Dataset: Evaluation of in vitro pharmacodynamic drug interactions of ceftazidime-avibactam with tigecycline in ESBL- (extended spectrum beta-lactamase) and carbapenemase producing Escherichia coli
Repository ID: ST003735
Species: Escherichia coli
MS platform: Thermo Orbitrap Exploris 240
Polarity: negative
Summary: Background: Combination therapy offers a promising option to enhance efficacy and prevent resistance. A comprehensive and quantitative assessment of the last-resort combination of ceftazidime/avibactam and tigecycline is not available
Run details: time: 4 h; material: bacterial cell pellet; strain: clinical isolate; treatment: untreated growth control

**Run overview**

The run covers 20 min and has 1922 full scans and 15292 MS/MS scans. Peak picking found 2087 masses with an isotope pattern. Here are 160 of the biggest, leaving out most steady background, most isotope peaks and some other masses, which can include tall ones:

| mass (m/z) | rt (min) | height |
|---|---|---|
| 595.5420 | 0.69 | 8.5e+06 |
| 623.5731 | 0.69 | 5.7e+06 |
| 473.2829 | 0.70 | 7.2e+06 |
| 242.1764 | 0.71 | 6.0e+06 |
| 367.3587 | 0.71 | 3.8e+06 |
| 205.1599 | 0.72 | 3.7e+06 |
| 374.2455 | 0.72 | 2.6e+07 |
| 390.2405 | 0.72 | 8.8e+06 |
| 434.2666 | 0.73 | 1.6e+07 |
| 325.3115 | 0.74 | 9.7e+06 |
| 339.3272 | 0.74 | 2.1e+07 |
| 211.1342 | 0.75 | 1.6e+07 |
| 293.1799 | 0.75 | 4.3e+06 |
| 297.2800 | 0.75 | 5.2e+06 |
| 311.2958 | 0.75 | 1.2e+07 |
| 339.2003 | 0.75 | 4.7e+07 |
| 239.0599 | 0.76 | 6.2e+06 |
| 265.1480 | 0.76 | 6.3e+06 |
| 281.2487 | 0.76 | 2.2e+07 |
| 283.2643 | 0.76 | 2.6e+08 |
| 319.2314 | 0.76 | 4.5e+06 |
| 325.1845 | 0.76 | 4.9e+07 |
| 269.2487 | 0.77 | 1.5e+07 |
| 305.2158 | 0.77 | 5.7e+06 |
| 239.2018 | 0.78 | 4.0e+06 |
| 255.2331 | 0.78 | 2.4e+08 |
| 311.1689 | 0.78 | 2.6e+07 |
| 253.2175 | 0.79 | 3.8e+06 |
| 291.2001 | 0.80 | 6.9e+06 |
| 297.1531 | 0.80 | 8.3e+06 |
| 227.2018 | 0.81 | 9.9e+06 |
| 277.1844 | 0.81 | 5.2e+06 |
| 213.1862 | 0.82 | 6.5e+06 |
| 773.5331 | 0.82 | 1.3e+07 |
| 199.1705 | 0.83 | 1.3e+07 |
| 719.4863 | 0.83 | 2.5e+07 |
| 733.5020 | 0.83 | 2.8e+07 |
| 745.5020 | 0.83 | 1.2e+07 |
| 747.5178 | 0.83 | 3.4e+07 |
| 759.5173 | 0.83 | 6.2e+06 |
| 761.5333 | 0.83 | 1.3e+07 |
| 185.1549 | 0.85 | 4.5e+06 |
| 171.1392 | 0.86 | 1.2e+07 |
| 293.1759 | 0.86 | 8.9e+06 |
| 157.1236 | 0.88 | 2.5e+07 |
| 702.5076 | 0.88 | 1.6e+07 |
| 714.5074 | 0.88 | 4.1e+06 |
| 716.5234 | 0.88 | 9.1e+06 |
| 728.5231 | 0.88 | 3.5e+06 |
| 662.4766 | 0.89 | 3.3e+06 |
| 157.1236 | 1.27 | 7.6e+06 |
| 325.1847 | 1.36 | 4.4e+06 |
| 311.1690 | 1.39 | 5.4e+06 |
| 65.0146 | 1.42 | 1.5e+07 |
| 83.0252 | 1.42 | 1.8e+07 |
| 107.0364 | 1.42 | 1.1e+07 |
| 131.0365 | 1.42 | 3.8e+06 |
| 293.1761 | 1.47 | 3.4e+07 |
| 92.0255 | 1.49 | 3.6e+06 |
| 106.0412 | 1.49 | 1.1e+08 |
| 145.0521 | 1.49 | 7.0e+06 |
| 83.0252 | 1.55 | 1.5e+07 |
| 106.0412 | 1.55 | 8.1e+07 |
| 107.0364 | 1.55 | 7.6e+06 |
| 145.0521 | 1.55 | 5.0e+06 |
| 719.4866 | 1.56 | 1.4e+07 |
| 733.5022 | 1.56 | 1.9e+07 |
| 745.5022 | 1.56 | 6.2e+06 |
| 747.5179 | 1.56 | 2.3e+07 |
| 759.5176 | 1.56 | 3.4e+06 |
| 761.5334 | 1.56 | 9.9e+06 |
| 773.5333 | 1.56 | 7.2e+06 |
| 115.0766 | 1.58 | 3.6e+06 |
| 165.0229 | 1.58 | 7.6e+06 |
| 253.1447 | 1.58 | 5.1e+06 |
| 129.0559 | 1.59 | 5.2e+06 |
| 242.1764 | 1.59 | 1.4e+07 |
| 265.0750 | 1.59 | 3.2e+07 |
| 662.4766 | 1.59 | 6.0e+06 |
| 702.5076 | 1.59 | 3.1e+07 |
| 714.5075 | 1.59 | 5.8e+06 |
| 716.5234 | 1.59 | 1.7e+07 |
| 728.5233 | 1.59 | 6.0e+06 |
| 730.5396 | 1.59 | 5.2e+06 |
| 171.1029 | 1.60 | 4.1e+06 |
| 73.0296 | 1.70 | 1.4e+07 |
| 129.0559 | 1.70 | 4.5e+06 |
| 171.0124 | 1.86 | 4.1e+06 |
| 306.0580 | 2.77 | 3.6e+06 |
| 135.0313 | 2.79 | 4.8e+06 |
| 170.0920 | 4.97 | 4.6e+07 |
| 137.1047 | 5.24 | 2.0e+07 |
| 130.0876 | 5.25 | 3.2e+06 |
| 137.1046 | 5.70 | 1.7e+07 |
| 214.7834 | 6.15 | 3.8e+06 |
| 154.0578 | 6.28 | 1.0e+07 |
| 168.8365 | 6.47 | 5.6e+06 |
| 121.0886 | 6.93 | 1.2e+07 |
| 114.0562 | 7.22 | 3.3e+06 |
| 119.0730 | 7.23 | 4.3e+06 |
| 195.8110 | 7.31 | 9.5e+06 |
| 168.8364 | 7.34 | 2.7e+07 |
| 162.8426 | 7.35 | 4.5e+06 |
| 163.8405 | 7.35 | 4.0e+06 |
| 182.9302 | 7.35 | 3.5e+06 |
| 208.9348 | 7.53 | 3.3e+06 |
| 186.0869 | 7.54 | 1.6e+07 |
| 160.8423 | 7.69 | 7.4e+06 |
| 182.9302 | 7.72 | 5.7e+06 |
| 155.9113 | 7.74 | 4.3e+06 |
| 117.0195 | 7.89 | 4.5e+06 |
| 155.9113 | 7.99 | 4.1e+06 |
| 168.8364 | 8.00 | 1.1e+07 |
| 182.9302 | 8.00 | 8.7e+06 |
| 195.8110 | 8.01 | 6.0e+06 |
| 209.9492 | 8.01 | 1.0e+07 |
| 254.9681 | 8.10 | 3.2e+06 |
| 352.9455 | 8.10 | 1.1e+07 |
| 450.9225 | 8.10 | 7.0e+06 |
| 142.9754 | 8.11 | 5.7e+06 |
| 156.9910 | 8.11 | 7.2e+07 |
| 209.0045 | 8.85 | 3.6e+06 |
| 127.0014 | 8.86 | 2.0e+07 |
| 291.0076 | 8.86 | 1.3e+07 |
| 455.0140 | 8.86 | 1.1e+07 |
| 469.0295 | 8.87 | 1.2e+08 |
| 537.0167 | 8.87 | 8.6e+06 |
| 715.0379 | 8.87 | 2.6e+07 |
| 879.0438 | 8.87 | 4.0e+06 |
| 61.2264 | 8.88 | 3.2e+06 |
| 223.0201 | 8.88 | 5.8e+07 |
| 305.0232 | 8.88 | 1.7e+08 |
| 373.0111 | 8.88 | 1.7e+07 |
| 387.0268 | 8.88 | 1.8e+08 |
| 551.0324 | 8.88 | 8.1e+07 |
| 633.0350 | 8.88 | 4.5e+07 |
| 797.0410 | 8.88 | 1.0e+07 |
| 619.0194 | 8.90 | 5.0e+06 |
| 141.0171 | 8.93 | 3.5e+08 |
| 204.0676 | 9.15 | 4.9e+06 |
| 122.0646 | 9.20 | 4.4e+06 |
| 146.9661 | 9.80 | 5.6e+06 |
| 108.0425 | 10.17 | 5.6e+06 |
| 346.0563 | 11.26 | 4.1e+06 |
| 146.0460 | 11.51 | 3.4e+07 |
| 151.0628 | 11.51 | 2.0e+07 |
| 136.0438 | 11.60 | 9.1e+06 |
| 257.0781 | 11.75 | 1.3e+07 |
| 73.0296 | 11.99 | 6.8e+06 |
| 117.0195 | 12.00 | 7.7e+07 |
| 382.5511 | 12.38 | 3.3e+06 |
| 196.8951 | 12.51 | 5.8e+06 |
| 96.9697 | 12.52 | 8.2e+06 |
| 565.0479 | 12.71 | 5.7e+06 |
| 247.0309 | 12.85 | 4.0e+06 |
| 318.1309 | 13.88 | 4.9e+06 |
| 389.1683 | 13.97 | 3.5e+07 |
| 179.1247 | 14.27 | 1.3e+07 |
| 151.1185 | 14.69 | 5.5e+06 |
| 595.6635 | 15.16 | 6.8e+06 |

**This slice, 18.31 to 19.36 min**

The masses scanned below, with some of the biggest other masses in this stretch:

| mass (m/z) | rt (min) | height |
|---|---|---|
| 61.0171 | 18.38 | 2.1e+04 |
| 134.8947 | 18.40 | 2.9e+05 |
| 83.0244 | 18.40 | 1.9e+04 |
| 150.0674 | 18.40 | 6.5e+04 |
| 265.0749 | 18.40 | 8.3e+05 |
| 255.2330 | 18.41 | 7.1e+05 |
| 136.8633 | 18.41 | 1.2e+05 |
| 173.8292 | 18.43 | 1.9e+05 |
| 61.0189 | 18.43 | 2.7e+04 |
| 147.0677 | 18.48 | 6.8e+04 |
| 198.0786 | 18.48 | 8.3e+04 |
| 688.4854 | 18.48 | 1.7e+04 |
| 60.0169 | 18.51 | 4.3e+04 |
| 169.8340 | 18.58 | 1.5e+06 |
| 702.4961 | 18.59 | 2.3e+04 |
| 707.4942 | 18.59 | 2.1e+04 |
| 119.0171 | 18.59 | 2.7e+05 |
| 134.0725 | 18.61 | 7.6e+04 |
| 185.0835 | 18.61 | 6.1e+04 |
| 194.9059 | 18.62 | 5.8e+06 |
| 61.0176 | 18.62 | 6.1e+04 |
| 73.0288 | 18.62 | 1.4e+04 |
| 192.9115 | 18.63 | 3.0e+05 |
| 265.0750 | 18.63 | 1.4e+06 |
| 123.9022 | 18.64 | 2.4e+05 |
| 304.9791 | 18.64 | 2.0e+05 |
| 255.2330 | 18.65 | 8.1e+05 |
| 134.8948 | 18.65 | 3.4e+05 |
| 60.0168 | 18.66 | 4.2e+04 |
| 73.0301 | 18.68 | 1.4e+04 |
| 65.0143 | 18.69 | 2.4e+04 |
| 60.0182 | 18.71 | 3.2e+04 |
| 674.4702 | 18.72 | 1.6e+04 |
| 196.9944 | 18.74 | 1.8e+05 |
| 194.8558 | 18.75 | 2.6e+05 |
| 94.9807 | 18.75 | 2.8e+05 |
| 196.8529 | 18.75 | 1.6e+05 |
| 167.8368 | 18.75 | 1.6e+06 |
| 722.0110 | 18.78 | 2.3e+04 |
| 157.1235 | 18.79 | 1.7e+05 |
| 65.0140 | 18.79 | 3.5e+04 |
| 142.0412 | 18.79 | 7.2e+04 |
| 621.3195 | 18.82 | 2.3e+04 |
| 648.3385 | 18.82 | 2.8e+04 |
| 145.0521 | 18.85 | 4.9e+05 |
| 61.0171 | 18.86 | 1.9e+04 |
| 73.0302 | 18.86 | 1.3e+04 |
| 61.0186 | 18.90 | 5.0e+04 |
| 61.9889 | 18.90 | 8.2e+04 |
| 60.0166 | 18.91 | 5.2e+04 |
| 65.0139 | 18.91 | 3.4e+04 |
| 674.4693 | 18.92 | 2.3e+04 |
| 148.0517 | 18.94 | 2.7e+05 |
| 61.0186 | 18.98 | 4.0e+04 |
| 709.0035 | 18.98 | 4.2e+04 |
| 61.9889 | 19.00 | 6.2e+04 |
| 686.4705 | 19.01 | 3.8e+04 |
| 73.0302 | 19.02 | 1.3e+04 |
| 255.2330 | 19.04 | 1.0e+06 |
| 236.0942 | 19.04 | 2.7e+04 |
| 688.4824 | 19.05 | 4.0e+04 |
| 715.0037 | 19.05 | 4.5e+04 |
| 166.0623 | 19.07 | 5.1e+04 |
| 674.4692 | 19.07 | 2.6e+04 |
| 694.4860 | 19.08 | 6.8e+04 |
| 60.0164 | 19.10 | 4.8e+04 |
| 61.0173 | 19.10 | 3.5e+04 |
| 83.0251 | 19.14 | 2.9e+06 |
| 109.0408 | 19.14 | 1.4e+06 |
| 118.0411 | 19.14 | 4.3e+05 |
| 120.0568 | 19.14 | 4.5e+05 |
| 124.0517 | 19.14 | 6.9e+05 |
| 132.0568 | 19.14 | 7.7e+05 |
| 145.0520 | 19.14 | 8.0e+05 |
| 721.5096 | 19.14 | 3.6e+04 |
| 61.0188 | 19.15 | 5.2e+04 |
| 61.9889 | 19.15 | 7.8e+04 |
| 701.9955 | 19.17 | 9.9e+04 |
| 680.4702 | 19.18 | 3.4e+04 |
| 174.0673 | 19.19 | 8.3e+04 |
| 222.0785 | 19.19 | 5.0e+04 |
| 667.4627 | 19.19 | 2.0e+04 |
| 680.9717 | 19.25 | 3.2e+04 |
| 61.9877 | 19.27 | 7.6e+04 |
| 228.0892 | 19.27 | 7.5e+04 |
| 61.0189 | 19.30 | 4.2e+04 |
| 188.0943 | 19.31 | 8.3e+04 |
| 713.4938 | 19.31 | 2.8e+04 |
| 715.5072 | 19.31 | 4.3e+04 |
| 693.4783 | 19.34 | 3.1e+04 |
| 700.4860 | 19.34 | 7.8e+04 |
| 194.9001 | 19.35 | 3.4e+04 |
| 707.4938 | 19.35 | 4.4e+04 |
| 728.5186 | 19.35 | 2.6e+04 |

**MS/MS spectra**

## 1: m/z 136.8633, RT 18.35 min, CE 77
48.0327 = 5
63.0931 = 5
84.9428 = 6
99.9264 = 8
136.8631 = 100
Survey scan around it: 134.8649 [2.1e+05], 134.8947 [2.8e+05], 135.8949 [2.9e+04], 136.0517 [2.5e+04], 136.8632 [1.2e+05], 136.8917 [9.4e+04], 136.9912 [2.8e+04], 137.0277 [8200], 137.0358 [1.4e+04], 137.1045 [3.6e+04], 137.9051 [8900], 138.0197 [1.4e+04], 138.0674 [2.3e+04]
Reads as inorganic or metal-containing ion. A better scan would help confirm this. Estimated probability 0.78. The spectrum may be mixed.

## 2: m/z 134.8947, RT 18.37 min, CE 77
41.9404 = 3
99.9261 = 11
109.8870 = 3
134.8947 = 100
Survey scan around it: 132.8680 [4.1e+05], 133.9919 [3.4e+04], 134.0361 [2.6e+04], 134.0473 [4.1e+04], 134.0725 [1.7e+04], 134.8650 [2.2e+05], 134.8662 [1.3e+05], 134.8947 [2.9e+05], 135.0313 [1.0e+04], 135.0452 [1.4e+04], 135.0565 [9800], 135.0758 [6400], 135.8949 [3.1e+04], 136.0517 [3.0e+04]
Reads as inorganic or metal-containing ion. A better scan would help confirm this. Estimated probability 0.78. The spectrum may be mixed.

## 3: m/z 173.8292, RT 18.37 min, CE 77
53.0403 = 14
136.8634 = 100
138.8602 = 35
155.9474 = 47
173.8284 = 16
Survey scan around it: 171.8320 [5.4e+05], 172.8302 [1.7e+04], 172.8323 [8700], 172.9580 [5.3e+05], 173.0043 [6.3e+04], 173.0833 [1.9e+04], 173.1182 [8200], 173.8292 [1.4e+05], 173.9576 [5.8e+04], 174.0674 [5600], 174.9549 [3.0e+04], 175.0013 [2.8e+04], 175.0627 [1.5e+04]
Reads as inorganic or metal-containing ion. Estimated probability 0.80.

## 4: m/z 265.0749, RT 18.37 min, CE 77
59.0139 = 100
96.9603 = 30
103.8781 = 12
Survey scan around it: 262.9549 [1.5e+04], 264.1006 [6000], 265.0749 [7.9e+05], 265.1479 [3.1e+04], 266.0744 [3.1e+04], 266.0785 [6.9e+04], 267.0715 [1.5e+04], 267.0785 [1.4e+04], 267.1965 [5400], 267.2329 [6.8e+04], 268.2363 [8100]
Tentative composition C10H17O6S-. Estimated probability 0.71.
Fragment ions:
- m/z 96.9603 HO4S-
- m/z 59.0139 C2H3O2-

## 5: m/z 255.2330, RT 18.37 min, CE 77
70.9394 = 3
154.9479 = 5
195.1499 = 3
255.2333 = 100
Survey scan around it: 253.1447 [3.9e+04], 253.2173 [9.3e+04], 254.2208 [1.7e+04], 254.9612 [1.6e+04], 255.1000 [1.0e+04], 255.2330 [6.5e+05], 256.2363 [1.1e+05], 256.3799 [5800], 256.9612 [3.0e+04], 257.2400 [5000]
Composition C16H31O2-; not identified further.

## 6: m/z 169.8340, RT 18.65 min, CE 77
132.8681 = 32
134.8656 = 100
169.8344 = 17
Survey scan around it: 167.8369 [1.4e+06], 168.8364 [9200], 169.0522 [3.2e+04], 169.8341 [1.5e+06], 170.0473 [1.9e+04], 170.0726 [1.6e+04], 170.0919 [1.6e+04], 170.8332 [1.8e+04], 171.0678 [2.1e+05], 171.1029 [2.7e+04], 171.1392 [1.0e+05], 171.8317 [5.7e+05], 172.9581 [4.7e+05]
Reads as inorganic or metal-containing ion. A better scan would help confirm this. Estimated probability 0.78.

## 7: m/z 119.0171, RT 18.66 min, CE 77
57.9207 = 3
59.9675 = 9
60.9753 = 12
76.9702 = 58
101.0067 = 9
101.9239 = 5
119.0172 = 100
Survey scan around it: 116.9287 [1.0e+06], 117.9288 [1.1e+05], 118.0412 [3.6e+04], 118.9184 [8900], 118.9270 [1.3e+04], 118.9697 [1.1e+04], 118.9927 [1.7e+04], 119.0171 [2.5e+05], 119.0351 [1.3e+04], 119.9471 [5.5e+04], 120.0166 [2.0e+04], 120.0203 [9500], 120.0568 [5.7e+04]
Tentative composition C4H7O2S-. Estimated probability 0.51. Likely class: Sulfonyls.
Fragment ions:
- m/z 119.0172 C4H7O2S- (precursor)
- m/z 101.0067 C4H5OS- loss of H2O
- m/z 76.9702 CHO2S- loss of C3H6
- m/z 60.9753 CHOS- loss of C3H6O

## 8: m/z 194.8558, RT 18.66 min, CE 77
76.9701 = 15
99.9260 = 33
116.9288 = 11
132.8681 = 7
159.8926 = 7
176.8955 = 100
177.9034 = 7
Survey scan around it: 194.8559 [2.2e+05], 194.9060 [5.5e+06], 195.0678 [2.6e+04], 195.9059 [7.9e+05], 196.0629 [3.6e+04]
Reads as inorganic or metal-containing ion. Estimated probability 0.80. The spectrum may be mixed.

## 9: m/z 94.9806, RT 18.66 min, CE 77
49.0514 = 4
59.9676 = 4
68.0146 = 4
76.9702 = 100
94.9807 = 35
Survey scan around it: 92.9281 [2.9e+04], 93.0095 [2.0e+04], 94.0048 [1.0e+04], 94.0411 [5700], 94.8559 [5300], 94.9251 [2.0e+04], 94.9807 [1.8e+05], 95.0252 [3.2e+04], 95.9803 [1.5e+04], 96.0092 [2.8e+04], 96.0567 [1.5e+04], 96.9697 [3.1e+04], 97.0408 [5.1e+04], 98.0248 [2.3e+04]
Composition CH3O3S-; not identified further. A better scan would help confirm this. Estimated probability 0.93.
Fragment ions:
- m/z 94.9807 CH3O3S- (precursor)
- m/z 76.9702 CHO2S- loss of H2O
Candidates for CH4O3S [M-H]-, with the chance of each:
- Methanesulfonic acid, CS(=O)(=O)O (0.26)
- C=S(=O)(O)O (0.03)
- something else (0.71)

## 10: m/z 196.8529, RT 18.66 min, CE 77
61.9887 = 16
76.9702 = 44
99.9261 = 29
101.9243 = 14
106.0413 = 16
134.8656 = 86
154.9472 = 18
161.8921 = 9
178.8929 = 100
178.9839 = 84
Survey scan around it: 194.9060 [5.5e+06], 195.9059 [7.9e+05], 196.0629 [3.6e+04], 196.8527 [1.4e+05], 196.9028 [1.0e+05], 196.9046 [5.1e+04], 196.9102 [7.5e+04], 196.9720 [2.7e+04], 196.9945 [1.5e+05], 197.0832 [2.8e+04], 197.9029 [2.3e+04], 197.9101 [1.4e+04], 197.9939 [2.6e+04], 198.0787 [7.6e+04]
Reads as inorganic or metal-containing ion. Estimated probability 0.80. The spectrum may be mixed.

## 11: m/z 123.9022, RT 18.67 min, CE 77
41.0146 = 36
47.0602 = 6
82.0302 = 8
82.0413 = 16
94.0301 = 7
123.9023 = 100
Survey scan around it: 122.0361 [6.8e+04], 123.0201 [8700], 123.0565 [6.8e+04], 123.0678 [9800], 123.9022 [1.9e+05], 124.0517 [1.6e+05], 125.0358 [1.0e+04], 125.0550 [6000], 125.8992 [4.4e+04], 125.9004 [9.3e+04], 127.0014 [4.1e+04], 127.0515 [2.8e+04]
No confident formula. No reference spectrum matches.

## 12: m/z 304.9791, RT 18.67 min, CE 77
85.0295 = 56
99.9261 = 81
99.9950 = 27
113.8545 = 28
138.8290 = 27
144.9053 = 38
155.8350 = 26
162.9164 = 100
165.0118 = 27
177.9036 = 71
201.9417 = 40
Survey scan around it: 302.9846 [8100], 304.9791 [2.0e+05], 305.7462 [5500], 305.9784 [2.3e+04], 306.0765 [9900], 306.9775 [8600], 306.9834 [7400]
Reads as inorganic or metal-containing ion. Estimated probability 0.80.

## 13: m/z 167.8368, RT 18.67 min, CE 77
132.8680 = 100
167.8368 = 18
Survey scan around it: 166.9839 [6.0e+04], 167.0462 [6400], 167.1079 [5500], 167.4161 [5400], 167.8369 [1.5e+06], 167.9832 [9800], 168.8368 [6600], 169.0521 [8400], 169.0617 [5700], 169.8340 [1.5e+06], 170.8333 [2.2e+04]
Reads as inorganic or metal-containing ion. Estimated probability 0.65.

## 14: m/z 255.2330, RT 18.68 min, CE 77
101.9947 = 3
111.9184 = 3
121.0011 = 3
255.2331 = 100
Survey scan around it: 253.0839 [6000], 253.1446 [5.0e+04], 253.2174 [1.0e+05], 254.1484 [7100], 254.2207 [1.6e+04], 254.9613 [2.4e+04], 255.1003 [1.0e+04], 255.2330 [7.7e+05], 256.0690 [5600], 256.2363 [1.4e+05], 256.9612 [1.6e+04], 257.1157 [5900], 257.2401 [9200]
Composition C16H31O2-; not identified further.

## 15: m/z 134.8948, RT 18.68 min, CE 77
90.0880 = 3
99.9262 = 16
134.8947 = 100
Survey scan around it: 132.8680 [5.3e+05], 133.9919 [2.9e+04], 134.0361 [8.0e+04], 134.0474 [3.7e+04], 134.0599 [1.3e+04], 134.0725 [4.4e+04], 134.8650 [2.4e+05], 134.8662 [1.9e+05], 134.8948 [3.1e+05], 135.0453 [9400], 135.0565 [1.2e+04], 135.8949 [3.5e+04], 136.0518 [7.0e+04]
Reads as inorganic or metal-containing ion. A better scan would help confirm this. Estimated probability 0.78. The spectrum may be mixed.

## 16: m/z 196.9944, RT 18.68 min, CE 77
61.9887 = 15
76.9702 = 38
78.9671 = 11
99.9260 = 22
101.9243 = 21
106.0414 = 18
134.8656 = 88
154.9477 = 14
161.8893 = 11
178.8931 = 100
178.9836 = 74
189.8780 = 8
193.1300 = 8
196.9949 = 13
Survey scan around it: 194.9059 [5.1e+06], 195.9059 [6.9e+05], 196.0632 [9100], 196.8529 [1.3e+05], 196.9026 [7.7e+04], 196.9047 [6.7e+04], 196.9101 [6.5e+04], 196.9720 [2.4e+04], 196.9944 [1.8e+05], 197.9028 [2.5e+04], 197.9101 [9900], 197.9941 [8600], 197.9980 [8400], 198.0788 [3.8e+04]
Reads as inorganic or metal-containing ion. Estimated probability 0.80. The spectrum may be mixed.

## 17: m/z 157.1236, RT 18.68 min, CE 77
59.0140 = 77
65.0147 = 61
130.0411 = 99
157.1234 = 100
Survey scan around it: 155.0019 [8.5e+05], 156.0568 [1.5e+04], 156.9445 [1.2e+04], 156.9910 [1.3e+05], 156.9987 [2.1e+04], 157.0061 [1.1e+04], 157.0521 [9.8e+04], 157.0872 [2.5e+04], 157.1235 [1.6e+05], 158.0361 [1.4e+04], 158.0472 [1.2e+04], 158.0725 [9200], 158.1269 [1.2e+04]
C9H17O2-; most likely C9H18O2 as [M-H]-. No structure assigned. The spectrum may be mixed.

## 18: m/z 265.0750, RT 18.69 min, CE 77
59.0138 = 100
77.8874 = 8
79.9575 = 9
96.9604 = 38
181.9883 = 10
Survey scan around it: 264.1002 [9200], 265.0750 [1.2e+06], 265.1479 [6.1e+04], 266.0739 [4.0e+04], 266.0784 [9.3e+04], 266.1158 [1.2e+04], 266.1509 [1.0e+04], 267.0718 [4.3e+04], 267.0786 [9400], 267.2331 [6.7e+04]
C10H17O6S-; most likely C10H18O6S as [M-H]-. No structure assigned. A better scan would help confirm this. Estimated probability 0.76.
Fragment ions:
- m/z 96.9604 HO4S-
- m/z 59.0138 C2H3O2-

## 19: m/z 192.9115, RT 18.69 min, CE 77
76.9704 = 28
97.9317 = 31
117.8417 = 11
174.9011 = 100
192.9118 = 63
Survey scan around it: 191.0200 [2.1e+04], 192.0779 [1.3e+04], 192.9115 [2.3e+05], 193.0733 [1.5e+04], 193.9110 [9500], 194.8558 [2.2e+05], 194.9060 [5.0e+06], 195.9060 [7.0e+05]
Reads as inorganic or metal-containing ion. A better scan would help confirm this. Estimated probability 0.78.

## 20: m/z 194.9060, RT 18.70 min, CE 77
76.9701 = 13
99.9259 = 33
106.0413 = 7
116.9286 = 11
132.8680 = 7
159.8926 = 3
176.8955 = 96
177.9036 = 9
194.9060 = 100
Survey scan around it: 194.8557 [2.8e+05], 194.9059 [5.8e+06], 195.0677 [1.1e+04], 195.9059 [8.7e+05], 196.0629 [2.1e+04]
Reads as inorganic or metal-containing ion. Estimated probability 0.80.

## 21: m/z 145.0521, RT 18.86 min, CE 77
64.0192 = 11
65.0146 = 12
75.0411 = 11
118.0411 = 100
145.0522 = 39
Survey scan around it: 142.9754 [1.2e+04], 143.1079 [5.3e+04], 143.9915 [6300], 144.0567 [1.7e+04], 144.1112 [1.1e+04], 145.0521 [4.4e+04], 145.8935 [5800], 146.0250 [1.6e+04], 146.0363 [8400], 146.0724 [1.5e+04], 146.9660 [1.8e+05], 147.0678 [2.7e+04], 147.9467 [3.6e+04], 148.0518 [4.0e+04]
C7H5N4-; most likely C7H6N4 as [M-H]-. No structure assigned. Estimated probability 0.98.
Fragment ions:
- m/z 145.0522 C7H5N4- (precursor)
- m/z 118.0411 C6H4N3- loss of HCN
- m/z 65.0146 C3HN2- loss of C4H4N2
- m/z 64.0192 C4H2N- loss of C3H3N3

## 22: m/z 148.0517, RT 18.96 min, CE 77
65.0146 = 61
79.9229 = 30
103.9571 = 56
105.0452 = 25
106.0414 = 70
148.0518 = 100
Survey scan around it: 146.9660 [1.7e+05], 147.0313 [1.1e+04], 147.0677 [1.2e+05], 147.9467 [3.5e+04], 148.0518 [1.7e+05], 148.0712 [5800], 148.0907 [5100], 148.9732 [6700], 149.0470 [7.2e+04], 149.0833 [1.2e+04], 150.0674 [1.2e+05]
C7H6N3O-; most likely C7H7N3O as [M-H]-. No structure assigned. Estimated probability 0.93.
Fragment ions:
- m/z 148.0518 C7H6N3O- (precursor)
- m/z 106.0414 C5H4N3- loss of C2H2O
- m/z 105.0452 C6H5N2- loss of HNCO
- m/z 65.0146 C3HN2- loss of C4H5NO
Candidates for C7H7N3O [M-H]-, with the chance of each:
- 5-methyl-1H-pyrazolo[1,5-a]pyrimidin-7-one, Cc1cc(=O)n2[nH]ccc2n1 (0.10)
- 4-amino-6-methyl-2-oxo-1H-pyridine-3-carbonitrile, Cc1cc(N)c(C#N)c(=O)[nH]1 (0.03)
- something else (0.87)

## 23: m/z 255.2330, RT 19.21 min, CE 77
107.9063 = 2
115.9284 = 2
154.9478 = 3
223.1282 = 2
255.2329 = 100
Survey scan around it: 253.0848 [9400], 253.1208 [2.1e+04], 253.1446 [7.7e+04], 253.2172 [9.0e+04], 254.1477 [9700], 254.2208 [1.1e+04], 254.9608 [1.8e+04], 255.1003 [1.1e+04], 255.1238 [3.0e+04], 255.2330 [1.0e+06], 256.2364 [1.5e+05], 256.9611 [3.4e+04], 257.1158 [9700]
Composition C16H31O2-; not identified further.

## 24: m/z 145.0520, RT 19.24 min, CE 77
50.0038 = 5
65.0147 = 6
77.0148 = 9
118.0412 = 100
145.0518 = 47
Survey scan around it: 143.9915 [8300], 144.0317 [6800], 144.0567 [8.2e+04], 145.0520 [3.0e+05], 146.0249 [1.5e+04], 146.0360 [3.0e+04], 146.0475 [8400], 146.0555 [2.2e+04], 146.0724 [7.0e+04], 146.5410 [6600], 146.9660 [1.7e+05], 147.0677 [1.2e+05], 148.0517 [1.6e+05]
C7H5N4-; most likely C7H6N4 as [M-H]-. No structure assigned. Estimated probability 0.99.
Fragment ions:
- m/z 145.0518 C7H5N4- (precursor)
- m/z 118.0412 C6H4N3- loss of HCN
- m/z 77.0148 C4HN2- loss of C3H4N2
- m/z 65.0147 C3HN2- loss of C4H4N2
- m/z 50.0038 C3N- loss of C4H5N3

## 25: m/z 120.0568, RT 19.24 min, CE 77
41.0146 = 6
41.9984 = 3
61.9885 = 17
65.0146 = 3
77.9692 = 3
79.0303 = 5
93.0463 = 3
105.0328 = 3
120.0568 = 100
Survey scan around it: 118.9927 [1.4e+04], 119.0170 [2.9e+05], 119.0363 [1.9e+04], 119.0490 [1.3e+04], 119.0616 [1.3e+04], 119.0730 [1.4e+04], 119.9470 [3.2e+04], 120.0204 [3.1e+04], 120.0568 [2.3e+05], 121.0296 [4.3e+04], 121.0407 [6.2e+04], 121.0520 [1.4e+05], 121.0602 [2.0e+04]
Composition C6H6N3-; not identified further.

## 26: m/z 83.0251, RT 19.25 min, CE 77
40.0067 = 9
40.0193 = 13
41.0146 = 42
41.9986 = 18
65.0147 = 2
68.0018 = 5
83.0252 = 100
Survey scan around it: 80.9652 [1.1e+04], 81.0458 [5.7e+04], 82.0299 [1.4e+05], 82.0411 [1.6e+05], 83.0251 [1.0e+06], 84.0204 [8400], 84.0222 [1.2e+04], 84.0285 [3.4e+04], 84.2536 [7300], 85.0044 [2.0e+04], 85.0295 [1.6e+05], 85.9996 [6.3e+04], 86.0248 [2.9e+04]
Composition C3H3N2O-; not identified further. Estimated probability 1.00.
Fragment ions:
- m/z 83.0252 C3H3N2O- (precursor)
- m/z 68.0018 C2N2O-•
- m/z 65.0147 C3HN2- loss of H2O
- m/z 41.9986 CNO- loss of C2H3N
- m/z 40.0193 C2H2N- loss of HNCO

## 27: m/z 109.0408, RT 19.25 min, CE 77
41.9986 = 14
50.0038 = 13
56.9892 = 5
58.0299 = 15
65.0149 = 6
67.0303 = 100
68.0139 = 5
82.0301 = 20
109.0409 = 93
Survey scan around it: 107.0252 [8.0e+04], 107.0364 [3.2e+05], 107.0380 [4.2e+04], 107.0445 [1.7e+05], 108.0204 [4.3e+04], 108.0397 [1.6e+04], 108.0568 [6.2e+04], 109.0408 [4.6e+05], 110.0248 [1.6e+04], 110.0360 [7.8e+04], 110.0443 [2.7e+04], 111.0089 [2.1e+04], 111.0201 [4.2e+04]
C5H5N2O-; most likely C5H6N2O as [M-H]-. No structure assigned. Estimated probability 0.99.
Fragment ions:
- m/z 109.0409 C5H5N2O- (precursor)
- m/z 82.0301 C4H4NO- loss of HCN
- m/z 68.0139 C3H2NO- loss of C2H3N
- m/z 67.0303 C3H3N2- loss of C2H2O
- m/z 65.0149 C3HN2- loss of C2H4O
- m/z 50.0038 C3N- loss of C2H5NO
- m/z 41.9986 CNO- loss of C4H5N
Candidates for C5H6N2O [M-H]-, with the chance of each:
- N-[(Z)-2-cyanoethenyl]acetamide, CC(=O)NC=CC#N (0.30)
- N-(1-cyanoethenyl)acetamide, C=C(C#N)NC(C)=O (0.08)
- something else (0.62)

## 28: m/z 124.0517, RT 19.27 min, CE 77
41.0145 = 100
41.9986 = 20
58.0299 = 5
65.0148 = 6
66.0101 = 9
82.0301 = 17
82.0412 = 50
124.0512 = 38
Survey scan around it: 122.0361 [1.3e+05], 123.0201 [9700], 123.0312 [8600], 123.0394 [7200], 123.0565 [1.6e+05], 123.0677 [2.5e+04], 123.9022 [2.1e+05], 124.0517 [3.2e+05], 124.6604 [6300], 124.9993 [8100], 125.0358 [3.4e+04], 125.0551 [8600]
C5H6N3O-; most likely C5H7N3O as [M-H]-. No structure assigned. Estimated probability 0.99.
Fragment ions:
- m/z 124.0512 C5H6N3O- (precursor)
- m/z 82.0412 C3H4N3- loss of C2H2O
- m/z 82.0301 C4H4NO- loss of CH2N2
- m/z 65.0148 C3HN2- loss of C2H5NO
- m/z 58.0299 C2H4NO- loss of C3H2N2
- m/z 41.9986 CNO- loss of C4H6N2
Candidates for C5H7N3O [M-H]-, with the chance of each:
- CC1=NC(=N)NC(=O)C1 (in silico) (0.06)
- 6-amino-2-imino-3H-pyridin-4-ol, N=C1CC(O)=CC(N)=N1 (0.04)
- something else (0.90)

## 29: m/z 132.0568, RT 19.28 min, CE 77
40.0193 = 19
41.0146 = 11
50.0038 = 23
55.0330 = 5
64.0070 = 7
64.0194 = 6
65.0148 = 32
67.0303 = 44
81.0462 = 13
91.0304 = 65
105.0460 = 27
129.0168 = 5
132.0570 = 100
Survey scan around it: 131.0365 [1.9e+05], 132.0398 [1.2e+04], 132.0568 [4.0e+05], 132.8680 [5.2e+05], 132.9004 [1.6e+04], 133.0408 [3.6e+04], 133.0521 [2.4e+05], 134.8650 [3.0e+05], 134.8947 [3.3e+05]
Composition C7H6N3-; not identified further. Estimated probability 1.00.
Fragment ions:
- m/z 132.0570 C7H6N3- (precursor)
- m/z 105.0460 C6H5N2- loss of HCN
- m/z 91.0304 C5H3N2- loss of C2H3N
- m/z 67.0303 C3H3N2- loss of C4H3N
- m/z 65.0148 C3HN2- loss of C4H5N
- m/z 64.0194 C4H2N- loss of C3H4N2
- m/z 64.0070 C3N2-•
- m/z 50.0038 C3N- loss of C4H6N2
- m/z 40.0193 C2H2N- loss of C5H4N2

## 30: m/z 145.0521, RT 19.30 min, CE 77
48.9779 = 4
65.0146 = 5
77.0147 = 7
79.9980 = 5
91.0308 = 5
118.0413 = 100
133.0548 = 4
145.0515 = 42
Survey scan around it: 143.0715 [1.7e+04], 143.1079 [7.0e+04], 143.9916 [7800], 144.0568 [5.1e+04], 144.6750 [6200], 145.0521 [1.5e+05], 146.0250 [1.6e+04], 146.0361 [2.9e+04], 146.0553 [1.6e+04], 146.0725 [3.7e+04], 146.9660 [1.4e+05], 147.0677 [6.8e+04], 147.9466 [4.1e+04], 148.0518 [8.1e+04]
C7H5N4-; most likely C7H6N4 as [M-H]-. No structure assigned. A better scan would help confirm this. Estimated probability 0.92.
Fragment ions:
- m/z 145.0515 C7H5N4- (precursor)
- m/z 118.0413 C6H4N3- loss of HCN
- m/z 91.0308 C5H3N2- loss of C2H2N2
- m/z 77.0147 C4HN2- loss of C3H4N2
- m/z 65.0146 C3HN2- loss of C4H4N2

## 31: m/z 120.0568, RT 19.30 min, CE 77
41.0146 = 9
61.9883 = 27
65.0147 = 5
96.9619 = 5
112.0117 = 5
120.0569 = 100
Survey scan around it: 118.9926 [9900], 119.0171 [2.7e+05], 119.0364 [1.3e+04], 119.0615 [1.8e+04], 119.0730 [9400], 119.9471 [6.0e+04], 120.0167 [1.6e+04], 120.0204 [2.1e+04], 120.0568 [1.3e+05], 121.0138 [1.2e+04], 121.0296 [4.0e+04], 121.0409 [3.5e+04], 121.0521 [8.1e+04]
Composition C6H6N3-; not identified further. A better scan would help confirm this.

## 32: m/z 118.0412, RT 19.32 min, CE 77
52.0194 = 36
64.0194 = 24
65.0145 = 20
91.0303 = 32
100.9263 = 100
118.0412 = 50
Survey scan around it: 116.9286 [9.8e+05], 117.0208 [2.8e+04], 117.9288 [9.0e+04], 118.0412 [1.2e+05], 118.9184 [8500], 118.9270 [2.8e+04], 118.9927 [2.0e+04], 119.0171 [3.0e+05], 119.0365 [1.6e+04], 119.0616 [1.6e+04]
C6H4N3-; most likely C6H5N3 as [M-H]-. No structure assigned. Estimated probability 0.97.
Fragment ions:
- m/z 118.0412 C6H4N3- (precursor)
- m/z 91.0303 C5H3N2- loss of HCN
- m/z 65.0145 C3HN2- loss of C3H3N
- m/z 64.0194 C4H2N- loss of C2H2N2
- m/z 52.0194 C3H2N- loss of C3H2N2
Candidates for C6H5N3 [M-H]-, with the chance of each:
- 1H-imidazo[4,5-b]pyridine, c1cnc2nc[nH]c2c1 (0.14)
- something else (0.86)

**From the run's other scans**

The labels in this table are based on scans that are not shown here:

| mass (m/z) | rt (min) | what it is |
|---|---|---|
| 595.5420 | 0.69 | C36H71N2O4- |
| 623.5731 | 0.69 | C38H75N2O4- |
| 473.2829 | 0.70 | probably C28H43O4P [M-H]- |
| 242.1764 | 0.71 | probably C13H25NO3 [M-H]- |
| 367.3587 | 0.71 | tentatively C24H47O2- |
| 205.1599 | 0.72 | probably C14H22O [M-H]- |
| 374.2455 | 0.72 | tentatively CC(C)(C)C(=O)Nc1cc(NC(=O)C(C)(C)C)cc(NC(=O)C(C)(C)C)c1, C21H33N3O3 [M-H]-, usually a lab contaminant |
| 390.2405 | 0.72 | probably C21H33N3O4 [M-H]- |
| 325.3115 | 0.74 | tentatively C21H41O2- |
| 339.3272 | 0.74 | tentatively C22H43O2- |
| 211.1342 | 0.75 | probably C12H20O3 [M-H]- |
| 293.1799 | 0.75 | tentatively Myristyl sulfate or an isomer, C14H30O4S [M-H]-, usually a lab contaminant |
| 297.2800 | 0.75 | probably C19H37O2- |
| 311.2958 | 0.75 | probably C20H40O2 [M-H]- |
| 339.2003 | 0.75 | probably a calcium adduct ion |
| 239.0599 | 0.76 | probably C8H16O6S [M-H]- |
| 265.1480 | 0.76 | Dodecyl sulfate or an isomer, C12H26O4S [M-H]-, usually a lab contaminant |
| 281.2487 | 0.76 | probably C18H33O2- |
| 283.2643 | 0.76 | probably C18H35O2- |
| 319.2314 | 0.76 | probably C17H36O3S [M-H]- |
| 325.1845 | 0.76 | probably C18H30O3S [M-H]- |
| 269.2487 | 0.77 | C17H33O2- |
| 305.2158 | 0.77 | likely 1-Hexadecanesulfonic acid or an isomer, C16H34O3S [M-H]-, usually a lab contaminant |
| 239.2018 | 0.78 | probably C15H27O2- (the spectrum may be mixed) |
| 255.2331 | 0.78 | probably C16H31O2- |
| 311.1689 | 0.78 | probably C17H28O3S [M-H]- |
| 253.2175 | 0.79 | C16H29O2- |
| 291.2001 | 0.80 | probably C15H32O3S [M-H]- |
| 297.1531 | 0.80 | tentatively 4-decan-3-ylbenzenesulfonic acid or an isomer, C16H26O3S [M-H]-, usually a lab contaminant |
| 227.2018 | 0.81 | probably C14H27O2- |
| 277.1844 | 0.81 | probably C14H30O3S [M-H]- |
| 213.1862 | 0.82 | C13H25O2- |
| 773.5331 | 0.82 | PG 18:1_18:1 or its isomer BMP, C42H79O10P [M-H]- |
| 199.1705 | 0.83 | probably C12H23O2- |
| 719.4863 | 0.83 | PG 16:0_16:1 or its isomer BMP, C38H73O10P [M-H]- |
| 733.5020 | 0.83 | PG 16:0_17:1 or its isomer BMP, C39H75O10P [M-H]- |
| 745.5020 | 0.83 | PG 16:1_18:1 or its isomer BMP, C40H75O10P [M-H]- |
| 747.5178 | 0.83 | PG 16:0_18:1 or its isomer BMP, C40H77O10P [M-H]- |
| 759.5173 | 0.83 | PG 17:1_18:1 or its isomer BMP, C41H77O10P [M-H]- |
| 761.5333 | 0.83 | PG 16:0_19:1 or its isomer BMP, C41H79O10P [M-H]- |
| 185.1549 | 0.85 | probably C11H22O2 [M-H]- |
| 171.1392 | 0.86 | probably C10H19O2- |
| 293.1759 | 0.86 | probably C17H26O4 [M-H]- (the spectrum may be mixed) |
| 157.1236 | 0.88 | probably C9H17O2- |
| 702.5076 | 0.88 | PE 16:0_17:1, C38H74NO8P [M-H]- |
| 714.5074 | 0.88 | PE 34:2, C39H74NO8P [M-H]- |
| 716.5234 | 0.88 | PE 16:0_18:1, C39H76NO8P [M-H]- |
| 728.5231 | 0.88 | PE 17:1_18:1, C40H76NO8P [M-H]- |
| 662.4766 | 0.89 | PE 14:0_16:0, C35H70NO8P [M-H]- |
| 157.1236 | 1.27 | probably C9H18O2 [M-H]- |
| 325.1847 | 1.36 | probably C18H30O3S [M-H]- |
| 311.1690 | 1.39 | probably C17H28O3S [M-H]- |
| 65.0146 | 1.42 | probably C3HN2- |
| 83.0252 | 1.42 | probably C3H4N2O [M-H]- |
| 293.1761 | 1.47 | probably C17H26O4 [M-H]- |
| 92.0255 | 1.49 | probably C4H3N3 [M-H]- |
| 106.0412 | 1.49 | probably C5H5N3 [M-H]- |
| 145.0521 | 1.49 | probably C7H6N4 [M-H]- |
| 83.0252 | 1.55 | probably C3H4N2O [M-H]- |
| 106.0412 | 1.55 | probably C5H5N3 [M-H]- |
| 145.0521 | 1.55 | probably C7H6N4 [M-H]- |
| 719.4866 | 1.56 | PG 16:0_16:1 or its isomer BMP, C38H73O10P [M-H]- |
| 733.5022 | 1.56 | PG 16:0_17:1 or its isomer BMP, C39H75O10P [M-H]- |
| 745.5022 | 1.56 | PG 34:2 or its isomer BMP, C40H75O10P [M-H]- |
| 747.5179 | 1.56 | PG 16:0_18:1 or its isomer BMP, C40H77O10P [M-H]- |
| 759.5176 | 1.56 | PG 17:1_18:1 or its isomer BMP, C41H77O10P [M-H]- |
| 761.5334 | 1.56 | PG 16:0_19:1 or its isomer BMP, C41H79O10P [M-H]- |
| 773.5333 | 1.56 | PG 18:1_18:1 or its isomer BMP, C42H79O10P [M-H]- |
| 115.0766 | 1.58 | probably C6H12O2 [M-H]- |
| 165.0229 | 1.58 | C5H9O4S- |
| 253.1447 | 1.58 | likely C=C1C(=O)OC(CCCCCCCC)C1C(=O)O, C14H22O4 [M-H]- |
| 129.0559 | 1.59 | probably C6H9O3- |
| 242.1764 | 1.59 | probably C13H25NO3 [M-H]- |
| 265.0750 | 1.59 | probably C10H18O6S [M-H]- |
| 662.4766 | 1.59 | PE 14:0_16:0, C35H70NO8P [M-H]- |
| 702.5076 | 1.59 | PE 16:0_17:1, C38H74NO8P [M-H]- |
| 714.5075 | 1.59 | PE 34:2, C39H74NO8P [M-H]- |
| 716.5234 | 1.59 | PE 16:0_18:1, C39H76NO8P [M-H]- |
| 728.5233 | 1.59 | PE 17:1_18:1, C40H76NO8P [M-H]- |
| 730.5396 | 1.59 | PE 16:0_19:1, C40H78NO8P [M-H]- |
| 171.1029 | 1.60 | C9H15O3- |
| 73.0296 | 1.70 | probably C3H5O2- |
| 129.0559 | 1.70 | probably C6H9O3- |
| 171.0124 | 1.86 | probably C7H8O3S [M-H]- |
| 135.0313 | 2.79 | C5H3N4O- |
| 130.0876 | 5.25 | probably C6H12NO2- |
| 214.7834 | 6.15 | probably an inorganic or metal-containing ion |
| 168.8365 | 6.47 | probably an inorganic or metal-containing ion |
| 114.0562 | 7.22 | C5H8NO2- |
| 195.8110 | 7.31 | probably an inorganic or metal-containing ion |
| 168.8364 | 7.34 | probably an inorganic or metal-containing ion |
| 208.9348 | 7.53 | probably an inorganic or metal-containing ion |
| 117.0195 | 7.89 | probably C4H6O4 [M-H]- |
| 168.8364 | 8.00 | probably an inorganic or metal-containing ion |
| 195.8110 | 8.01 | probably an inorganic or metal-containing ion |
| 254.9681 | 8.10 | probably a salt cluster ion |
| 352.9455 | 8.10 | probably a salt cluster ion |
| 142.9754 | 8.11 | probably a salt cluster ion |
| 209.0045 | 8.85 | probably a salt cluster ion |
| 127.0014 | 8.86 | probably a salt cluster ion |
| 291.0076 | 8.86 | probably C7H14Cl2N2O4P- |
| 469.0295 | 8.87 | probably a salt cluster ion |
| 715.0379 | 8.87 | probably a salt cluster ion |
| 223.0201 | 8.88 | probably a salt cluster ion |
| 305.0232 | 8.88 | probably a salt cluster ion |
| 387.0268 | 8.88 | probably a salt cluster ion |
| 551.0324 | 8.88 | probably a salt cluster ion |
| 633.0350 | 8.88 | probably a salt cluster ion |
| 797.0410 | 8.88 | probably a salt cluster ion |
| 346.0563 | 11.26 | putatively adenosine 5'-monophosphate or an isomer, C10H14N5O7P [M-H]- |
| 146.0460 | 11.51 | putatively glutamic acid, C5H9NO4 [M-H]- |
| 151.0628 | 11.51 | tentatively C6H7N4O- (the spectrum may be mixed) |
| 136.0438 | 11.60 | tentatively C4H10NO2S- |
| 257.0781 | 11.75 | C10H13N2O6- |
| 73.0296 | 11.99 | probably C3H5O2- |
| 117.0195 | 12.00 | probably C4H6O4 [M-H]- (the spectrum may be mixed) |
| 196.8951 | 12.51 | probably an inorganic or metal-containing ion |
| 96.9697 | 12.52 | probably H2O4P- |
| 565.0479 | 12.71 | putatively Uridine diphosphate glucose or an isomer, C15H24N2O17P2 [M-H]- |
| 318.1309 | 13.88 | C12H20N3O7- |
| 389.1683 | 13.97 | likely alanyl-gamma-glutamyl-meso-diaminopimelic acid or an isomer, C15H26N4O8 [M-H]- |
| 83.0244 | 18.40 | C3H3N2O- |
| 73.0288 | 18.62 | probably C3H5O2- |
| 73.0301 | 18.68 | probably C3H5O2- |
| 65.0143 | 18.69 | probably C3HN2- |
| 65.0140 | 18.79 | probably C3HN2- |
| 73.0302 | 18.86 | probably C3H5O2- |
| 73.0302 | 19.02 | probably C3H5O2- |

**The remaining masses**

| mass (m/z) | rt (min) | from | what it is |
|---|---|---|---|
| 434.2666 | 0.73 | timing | probably [M+CH3COO]- of the molecule that gives 374.2455 (C21H33N3O3), usually a lab contaminant |
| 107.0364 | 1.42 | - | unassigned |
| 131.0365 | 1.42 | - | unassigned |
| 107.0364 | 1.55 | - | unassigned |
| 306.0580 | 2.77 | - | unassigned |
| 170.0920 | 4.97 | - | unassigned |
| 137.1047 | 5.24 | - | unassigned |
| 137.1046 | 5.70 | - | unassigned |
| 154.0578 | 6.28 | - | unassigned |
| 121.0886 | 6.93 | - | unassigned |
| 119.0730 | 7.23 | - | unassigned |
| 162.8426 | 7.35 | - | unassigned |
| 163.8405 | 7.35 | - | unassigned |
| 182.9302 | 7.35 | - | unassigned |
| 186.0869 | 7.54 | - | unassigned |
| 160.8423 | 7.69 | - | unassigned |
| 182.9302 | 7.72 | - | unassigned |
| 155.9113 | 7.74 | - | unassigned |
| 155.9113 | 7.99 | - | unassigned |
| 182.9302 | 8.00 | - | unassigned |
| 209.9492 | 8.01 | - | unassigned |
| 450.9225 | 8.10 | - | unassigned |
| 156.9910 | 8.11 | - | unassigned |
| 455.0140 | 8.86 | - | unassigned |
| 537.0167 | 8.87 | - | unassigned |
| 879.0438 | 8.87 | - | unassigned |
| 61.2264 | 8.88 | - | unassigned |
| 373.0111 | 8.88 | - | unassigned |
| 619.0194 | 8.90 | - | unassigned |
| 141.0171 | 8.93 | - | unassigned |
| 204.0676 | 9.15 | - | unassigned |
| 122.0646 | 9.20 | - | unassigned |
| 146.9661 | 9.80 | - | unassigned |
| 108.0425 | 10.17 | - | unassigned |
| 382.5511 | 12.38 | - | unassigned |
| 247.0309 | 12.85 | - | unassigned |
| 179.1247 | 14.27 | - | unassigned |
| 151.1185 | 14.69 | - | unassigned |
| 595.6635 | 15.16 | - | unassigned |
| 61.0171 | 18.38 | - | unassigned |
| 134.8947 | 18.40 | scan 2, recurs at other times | probably an inorganic or metal-containing ion (perhaps background, or a peak's tail) |
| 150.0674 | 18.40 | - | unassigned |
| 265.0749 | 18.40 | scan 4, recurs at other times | tentatively C10H17O6S- (perhaps background, or a peak's tail) |
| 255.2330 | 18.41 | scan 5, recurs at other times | probably C16H31O2- (perhaps background, or a peak's tail) |
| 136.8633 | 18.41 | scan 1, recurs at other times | probably an inorganic or metal-containing ion (perhaps background, or a peak's tail) |
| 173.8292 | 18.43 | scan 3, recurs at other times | probably an inorganic or metal-containing ion (perhaps background, or a peak's tail) |
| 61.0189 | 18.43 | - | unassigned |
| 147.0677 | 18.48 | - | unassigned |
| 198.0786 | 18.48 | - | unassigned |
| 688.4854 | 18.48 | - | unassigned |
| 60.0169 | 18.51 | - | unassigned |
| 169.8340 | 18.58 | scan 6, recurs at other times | probably an inorganic or metal-containing ion (perhaps background, or a peak's tail) |
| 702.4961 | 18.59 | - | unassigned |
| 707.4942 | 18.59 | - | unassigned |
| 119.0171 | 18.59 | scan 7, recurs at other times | tentatively C4H7O2S- (perhaps background, or a peak's tail) |
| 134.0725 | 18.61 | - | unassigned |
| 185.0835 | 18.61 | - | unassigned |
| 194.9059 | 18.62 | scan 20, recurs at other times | probably an inorganic or metal-containing ion (perhaps background, or a peak's tail) |
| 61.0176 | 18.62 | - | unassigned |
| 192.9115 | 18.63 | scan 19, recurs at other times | probably an inorganic or metal-containing ion (perhaps background, or a peak's tail) |
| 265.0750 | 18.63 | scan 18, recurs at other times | probably C10H18O6S [M-H]- (perhaps background, or a peak's tail) |
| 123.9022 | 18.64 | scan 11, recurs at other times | unassigned (perhaps background, or a peak's tail) |
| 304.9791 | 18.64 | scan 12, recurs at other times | probably an inorganic or metal-containing ion (perhaps background, or a peak's tail) |
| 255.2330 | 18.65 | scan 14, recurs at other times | probably C16H31O2- (perhaps background, or a peak's tail) |
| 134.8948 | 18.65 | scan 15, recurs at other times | probably an inorganic or metal-containing ion (perhaps background, or a peak's tail) |
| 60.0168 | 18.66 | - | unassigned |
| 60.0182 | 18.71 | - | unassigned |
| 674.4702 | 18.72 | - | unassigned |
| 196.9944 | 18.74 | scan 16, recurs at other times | probably an inorganic or metal-containing ion (perhaps background, or a peak's tail) |
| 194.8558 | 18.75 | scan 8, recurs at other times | probably an inorganic or metal-containing ion (perhaps background, or a peak's tail) |
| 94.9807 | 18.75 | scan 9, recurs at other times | probably CH3O3S- (perhaps background, or a peak's tail) |
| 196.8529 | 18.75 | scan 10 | probably an inorganic or metal-containing ion |
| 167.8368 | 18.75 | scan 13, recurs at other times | probably an inorganic or metal-containing ion (perhaps background, or a peak's tail) |
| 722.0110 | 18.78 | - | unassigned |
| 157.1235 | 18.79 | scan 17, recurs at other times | probably C9H18O2 [M-H]- (the spectrum may be mixed) (perhaps background, or a peak's tail) |
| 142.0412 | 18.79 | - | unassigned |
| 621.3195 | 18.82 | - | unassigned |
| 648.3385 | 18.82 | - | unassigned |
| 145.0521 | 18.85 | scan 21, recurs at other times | probably C7H6N4 [M-H]- (perhaps background, or a peak's tail) |
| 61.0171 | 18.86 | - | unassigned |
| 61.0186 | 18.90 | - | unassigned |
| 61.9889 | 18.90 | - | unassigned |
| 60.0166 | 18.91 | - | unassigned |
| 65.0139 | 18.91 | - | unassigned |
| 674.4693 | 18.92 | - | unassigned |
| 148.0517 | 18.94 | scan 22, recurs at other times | probably C7H7N3O [M-H]- (perhaps background, or a peak's tail) |
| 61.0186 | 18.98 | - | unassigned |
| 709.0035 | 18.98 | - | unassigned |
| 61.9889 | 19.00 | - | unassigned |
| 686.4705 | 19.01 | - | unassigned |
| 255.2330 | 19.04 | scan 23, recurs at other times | probably C16H31O2- (perhaps background, or a peak's tail) |
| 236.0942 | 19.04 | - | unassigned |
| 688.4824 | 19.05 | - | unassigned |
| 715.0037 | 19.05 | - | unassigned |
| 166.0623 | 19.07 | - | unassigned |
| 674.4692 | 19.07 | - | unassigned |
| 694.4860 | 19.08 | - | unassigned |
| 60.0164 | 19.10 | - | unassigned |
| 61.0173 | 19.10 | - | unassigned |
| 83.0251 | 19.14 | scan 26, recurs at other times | C3H3N2O- (perhaps background, or a peak's tail) |
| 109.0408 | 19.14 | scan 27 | probably C5H6N2O [M-H]- |
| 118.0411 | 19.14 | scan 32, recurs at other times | probably C6H5N3 [M-H]- (perhaps background, or a peak's tail) |
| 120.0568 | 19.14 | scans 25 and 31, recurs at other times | probably C6H6N3- (perhaps background, or a peak's tail) |
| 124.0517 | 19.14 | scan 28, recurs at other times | probably C5H7N3O [M-H]- (perhaps background, or a peak's tail) |
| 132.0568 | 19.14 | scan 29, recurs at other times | C7H6N3- (perhaps background, or a peak's tail) |
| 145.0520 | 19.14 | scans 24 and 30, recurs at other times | probably C7H6N4 [M-H]- (perhaps background, or a peak's tail) |
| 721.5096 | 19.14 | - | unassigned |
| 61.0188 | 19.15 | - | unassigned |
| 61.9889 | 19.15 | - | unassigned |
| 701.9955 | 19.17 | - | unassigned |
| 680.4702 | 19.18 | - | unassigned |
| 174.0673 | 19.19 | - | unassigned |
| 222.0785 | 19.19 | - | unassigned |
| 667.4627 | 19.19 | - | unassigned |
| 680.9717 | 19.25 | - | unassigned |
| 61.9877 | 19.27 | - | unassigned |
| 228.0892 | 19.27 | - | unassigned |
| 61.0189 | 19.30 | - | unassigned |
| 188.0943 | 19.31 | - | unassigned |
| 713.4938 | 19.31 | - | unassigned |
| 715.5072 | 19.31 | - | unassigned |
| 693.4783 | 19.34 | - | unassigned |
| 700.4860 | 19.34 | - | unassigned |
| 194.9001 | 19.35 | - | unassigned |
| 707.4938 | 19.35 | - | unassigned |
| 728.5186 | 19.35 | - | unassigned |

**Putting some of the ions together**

- At 0.72 min, 2 masses probably come from one molecule, tentatively CC(C)(C)C(=O)Nc1cc(NC(=O)C(C)(C)C)cc(NC(=O)C(C)(C)C)c1 (C21H33N3O3), usually a lab contaminant: 374.2455 [M-H]- and 434.2666 [M+CH3COO]-.